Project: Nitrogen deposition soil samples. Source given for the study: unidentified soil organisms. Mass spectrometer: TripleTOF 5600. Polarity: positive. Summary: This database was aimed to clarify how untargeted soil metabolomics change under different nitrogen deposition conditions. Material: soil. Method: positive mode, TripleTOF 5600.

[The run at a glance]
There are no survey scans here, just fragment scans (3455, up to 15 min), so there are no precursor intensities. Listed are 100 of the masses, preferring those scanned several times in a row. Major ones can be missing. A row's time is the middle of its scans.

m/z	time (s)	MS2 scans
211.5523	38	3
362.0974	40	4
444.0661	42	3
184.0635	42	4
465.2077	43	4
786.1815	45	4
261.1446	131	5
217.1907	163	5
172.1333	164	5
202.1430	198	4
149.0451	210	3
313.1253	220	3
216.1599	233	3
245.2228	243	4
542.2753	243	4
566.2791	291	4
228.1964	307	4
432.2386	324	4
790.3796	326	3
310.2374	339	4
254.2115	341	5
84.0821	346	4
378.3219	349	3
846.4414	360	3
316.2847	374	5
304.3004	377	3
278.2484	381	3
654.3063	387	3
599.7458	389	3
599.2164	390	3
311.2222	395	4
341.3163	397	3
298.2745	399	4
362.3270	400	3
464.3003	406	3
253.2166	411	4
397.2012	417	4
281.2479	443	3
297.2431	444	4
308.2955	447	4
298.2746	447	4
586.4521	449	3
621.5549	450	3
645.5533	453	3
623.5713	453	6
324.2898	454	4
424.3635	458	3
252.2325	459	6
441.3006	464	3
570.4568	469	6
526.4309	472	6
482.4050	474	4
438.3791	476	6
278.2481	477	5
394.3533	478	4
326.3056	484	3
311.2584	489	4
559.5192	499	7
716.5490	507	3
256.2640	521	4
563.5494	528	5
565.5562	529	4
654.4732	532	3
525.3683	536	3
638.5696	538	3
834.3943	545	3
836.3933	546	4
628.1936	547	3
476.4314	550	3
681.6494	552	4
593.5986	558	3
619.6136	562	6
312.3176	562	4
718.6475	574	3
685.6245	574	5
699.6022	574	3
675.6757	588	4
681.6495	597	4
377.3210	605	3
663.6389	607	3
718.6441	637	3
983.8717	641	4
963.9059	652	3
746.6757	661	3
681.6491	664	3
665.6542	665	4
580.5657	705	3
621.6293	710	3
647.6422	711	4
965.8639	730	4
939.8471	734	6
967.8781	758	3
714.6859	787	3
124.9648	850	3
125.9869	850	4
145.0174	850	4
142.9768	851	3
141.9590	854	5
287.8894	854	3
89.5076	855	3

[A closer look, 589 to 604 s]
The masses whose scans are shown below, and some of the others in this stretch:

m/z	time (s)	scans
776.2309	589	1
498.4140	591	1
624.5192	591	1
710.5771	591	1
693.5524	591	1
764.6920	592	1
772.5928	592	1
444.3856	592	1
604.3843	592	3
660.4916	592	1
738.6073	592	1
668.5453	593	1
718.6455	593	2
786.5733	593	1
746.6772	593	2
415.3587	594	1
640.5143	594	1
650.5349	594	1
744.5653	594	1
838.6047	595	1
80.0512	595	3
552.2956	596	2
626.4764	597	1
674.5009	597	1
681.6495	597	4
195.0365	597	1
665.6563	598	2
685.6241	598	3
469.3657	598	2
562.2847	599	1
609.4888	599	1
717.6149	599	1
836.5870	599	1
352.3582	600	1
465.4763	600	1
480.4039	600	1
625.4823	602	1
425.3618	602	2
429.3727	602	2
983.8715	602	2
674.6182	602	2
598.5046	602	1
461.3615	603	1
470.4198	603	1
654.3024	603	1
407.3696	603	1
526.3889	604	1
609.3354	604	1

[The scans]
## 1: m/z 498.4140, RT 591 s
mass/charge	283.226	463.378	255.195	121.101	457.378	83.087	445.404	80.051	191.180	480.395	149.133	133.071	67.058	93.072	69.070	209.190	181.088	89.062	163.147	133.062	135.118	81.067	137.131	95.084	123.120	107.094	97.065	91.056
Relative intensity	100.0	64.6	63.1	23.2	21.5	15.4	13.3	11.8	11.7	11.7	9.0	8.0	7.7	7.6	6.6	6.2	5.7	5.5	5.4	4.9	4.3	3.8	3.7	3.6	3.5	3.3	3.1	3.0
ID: Ion formula C29H56NO5+; adduct and structure open. Class: Glycerolipids.
Annotated peaks: 463.378 C29H51O4+ | 283.226 C17H31O3+ | 255.195 C15H27O3+ | 209.190 C14H25O+ | 191.180 C14H23+ | 149.133 C11H17+ | 135.118 C10H15+ | 121.101 C9H13+ | 83.087 C6H11+ | 69.070 C5H9+

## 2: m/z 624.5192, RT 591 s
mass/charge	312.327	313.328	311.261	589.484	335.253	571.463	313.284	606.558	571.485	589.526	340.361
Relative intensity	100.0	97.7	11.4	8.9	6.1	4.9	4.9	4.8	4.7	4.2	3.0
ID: Ion formula C37H70NO6+; adduct and structure open. Class: Glycerolipids.
Annotated peaks: 589.484 C37H65O5+ | 312.327 C20H42NO+ | 311.261 C19H35O3+

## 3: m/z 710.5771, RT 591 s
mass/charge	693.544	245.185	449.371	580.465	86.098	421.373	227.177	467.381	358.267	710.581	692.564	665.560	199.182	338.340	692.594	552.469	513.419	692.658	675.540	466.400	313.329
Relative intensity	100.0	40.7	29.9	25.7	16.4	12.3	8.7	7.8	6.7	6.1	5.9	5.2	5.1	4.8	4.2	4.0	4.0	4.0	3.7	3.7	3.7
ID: Best ion formula, uncertain: C39H76N5O6+.
Annotated peaks: 710.581 C39H76N5O6+ (precursor) | 692.564 C39H74N5O5+ | 665.560 C38H73N4O5+ | 580.465 C33H62N3O5+ | 552.469 C27H62N5O6+ | 513.419 C30H57O6+ | 467.381 C22H51N4O6+ | 421.373 C21H49N4O4+ | 338.340 C22H44NO+ | 227.177 C12H23N2O2+ | 199.182 C11H23N2O+ | 86.098 C5H12N+

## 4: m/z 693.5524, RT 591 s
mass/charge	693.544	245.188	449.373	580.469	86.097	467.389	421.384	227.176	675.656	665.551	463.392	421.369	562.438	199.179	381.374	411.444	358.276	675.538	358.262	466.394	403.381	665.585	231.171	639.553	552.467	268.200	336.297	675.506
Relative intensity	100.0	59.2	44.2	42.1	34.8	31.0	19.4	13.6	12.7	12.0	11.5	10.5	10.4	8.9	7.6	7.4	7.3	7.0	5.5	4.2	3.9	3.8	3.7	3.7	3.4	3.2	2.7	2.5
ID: Low-mass fragments fit 86.097 C5H12N+. Possible markers: 86.097 (leucine or isoleucine immonium). Candidate ion formulas, none certain: C44H73N2O4+, score 0.34.

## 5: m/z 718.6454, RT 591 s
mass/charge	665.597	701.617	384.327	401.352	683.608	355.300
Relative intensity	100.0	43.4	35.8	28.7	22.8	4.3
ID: Likely formula C44H80N2O4 ([M+NH4]+, ion C44H84N3O4+).
Annotated peaks: 701.617 C44H81N2O4+ | 683.608 C44H79N2O3+ | 665.597 C44H77N2O2+ | 401.352 C26H45N2O+ | 384.327 C26H42NO+ | 355.300 C25H39O+

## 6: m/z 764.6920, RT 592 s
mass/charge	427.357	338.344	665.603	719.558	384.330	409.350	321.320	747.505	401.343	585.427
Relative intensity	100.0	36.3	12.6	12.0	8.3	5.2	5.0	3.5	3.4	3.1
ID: Tentatively the lipid Cer 51:6;O3 (C51H91NO4, [M+H-H2O]+).
Annotated peaks: 665.603 C49H77+ | 427.357 C29H47O2+ | 409.350 C29H45O+ | 384.330 C26H42NO+ | 338.344 C22H44NO+

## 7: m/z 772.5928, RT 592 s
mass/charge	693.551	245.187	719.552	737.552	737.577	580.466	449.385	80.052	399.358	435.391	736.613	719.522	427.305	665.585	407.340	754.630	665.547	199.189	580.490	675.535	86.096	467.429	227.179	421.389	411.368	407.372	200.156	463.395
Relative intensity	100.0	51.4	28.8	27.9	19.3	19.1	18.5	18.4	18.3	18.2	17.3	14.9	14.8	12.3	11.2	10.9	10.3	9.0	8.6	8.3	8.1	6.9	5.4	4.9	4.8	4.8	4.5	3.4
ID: Losses from the precursor: HCl to 736.613. Low-mass fragments fit 86.096 C5H12N+.

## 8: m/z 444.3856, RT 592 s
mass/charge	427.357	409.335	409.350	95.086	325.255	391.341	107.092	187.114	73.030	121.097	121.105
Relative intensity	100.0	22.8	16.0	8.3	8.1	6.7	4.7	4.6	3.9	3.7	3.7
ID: Best ion formula, uncertain: C29H50NO2+.
Annotated peaks: 427.357 C29H47O2+ | 409.350 C29H45O+ | 187.114 C13H15O+ | 95.086 C7H11+

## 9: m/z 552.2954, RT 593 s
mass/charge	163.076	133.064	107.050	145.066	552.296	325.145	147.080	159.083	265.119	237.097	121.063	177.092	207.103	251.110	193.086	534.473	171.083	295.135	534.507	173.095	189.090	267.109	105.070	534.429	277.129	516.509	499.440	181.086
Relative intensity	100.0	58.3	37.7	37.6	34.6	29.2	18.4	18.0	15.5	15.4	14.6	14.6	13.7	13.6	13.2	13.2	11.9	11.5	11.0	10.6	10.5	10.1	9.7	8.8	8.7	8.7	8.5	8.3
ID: Best ion formula, uncertain: C32H42NO7+.
Annotated peaks: 552.296 C32H42NO7+ (precursor) | 325.145 C20H21O4+ | 295.135 C19H19O3+ | 277.129 C12H21O7+ | 237.097 C9H17O7+ | 207.103 C12H15O3+ | 193.086 C11H13O3+ | 189.090 C12H13O2+ | 181.086 C10H13O3+ | 177.092 C11H13O2+ | 163.076 C10H11O2+ | 147.080 C10H11O+ | 145.066 C10H9O+ | 133.064 C9H9O+ | 107.050 C7H7O+ | 105.070 C8H9+

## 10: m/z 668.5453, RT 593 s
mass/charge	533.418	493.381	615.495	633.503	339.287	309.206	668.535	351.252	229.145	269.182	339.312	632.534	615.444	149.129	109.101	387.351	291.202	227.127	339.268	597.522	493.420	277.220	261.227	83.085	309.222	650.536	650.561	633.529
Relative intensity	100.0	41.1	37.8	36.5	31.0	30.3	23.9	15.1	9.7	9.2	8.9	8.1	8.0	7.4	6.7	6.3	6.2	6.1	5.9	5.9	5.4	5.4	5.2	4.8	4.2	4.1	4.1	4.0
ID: Best ion formula, uncertain: C39H74NO7+. This ion alone may not settle the call.

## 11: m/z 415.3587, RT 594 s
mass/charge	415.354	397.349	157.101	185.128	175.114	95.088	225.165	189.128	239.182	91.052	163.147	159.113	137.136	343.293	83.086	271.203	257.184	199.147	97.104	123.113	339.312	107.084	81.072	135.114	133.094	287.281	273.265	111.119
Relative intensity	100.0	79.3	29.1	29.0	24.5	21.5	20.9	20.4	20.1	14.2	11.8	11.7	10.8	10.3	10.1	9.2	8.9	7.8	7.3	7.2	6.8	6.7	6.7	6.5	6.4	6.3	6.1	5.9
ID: Losses from the precursor: H2O to 397.349. Low-mass fragments fit 111.119 C8H15+, 83.086 C6H11+.

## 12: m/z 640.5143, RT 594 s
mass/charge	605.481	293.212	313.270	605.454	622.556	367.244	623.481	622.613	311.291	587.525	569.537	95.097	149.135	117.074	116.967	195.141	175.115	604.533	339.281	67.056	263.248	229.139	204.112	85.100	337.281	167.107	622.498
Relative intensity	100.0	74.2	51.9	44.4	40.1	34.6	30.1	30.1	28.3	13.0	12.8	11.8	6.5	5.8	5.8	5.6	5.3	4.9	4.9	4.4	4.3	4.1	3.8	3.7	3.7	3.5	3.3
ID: Best ion formula, uncertain: C37H70NO7+.

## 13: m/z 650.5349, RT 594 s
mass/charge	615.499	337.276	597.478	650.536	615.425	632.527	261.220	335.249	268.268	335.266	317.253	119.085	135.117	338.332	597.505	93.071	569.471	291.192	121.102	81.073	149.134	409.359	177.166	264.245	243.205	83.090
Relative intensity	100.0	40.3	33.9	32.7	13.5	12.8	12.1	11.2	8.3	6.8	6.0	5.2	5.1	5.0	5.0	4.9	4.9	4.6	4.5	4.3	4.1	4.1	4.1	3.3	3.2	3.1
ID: Likely formula C39H68O6 ([M+NH4]+, ion C39H72NO6+). Class: Glycerolipids.
Annotated peaks: 650.536 C39H72NO6+ (precursor) | 632.527 C39H70NO5+ | 615.499 C39H67O5+ | 597.505 C36H69O6+ | 337.276 C21H37O3+ | 261.220 C18H29O+ | 177.166 C13H21+ | 149.134 C11H17+ | 135.117 C10H15+ | 121.102 C9H13+ | 119.085 C9H11+ | 93.071 C7H9+

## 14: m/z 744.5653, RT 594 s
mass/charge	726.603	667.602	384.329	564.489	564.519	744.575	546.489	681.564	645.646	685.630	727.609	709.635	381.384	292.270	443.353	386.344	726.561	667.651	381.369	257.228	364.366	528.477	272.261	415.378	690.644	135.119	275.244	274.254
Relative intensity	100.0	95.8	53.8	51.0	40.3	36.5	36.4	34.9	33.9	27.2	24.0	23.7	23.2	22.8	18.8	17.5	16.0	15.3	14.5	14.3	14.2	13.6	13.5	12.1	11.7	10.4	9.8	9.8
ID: Best ion formula, uncertain: C41H78NO10+. This scan alone may not settle the call.

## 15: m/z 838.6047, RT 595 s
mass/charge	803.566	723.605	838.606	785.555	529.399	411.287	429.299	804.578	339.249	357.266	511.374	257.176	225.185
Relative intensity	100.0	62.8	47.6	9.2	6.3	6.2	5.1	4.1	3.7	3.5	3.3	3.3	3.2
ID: Best ion formula, uncertain: C47H84NO11+. This scan alone may not settle the call.
Annotated peaks: 838.606 C47H84NO11+ (precursor) | 803.566 C47H79O10+ | 785.555 C47H77O9+ | 429.299 C27H41O4+ | 411.287 C27H39O3+

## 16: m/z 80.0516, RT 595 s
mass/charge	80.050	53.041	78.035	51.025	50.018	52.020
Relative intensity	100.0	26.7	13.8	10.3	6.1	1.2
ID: Ion formula C5H6N+; adduct and structure open.

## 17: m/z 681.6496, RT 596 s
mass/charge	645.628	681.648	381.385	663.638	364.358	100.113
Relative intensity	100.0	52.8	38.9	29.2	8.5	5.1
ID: Ion formula C42H85N2O4+; adduct and structure open. Class: Fatty Acyls.
Annotated peaks: 681.648 C42H85N2O4+ (precursor) | 663.638 C42H83N2O3+ | 645.628 C42H81N2O2+ | 381.385 C24H49N2O+ | 364.358 C24H46NO+ | 100.113 C6H14N+

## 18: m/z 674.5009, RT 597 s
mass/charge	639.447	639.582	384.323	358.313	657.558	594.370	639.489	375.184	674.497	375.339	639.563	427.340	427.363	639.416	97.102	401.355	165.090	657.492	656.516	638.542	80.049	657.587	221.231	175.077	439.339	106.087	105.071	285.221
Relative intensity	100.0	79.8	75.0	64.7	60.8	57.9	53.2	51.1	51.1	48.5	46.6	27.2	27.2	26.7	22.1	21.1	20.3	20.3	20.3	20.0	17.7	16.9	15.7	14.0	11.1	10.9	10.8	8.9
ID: Low-mass fragments fit 106.087 C4H12NO2+, 97.102 C7H13+.

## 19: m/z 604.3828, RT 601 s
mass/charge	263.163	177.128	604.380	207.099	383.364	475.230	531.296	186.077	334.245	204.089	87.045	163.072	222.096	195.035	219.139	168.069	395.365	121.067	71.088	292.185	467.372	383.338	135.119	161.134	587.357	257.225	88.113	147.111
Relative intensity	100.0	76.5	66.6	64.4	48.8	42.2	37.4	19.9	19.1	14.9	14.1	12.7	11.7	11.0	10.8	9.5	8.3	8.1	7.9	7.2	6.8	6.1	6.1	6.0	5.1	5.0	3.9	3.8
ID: Cc1cc(CCC(=O)OCCOCCOCCOC(=O)CCc2cc(C)c(O)c(C(C)(C)C)c2)cc(C(C)(C)C)c1O or a close isomer (C34H50O8, [M+NH4]+). Class: Benzene and substituted derivatives.
Annotated peaks: 604.380 C34H54NO8+ (precursor) | 587.357 C34H51O8+ | 531.296 C30H43O8+ | 475.230 C26H35O8+ | 467.372 C28H51O5+ | 395.365 C29H47+ | 263.163 C16H23O3+ | 257.225 C19H29+ | 219.139 C14H19O2+ | 186.077 C8H12NO4+ | 177.128 C12H17O+ | 161.134 C12H17+ | 87.045 C4H7O2+
Chance of each structure for C34H50O8 [M+NH4]+: Cc1cc(CCC(=O)OCCOCCOCCOC(=O)CCc2cc(C)c(O)c(C(C)(C)C)c2)cc(C(C)(C)C)c1O: 38% | Cc1cc(O)c(C(C)(C)C)cc1CCC(=O)OCCOCCOCCOC(=O)CCc1cc(C(C)(C)C)c(O)cc1C: 5% | something else: 57%

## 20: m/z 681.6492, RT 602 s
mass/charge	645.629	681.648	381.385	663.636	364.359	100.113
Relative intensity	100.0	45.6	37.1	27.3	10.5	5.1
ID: Likely formula C42H84N2O4 ([M+H]+, ion C42H85N2O4+). Class: Fatty Acyls.
Annotated peaks: 681.648 C42H85N2O4+ (precursor) | 663.636 C42H83N2O3+ | 645.629 C42H81N2O2+ | 381.385 C24H49N2O+ | 364.359 C24H46NO+ | 100.113 C6H14N+

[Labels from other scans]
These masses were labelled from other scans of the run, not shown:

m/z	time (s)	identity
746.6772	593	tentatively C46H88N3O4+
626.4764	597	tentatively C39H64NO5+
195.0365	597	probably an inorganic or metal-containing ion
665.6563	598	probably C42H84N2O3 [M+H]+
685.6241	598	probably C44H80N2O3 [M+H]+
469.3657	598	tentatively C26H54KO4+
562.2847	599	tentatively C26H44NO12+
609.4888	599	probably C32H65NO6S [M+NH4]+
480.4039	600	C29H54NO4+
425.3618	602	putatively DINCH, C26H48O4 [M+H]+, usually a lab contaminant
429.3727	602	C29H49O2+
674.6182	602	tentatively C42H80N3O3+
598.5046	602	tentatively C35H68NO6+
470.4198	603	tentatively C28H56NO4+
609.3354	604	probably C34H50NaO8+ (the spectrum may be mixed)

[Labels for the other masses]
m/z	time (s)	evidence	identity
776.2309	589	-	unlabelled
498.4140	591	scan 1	C29H56NO5+
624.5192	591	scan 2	C37H70NO6+
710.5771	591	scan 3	tentatively C39H76N5O6+
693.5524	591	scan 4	unlabelled
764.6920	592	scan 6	tentatively Cer 51:6;O3, C51H91NO4 [M+H-H2O]+
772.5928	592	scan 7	unlabelled
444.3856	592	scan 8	tentatively C29H50NO2+
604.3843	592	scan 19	Cc1cc(CCC(=O)OCCOCCOCCOC(=O)CCc2cc(C)c(O)c(C(C)(C)C)c2)cc(C(C)(C)C)c1O or an isomer, C34H50O8 [M+NH4]+, usually a lab contaminant
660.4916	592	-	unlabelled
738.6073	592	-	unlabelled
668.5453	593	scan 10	tentatively C39H74NO7+
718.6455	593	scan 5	probably C44H80N2O4 [M+NH4]+
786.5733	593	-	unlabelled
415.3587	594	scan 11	unlabelled
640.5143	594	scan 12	tentatively C37H70NO7+
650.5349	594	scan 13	probably C39H68O6 [M+NH4]+
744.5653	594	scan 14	tentatively C41H78NO10+
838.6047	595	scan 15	tentatively C47H84NO11+
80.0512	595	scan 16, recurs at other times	probably C5H6N+ (perhaps background, or a peak's tail)
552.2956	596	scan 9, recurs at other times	tentatively C32H42NO7+ (perhaps background, or a peak's tail)
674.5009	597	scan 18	unlabelled
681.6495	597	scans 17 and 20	probably C42H84N2O4 [M+H]+
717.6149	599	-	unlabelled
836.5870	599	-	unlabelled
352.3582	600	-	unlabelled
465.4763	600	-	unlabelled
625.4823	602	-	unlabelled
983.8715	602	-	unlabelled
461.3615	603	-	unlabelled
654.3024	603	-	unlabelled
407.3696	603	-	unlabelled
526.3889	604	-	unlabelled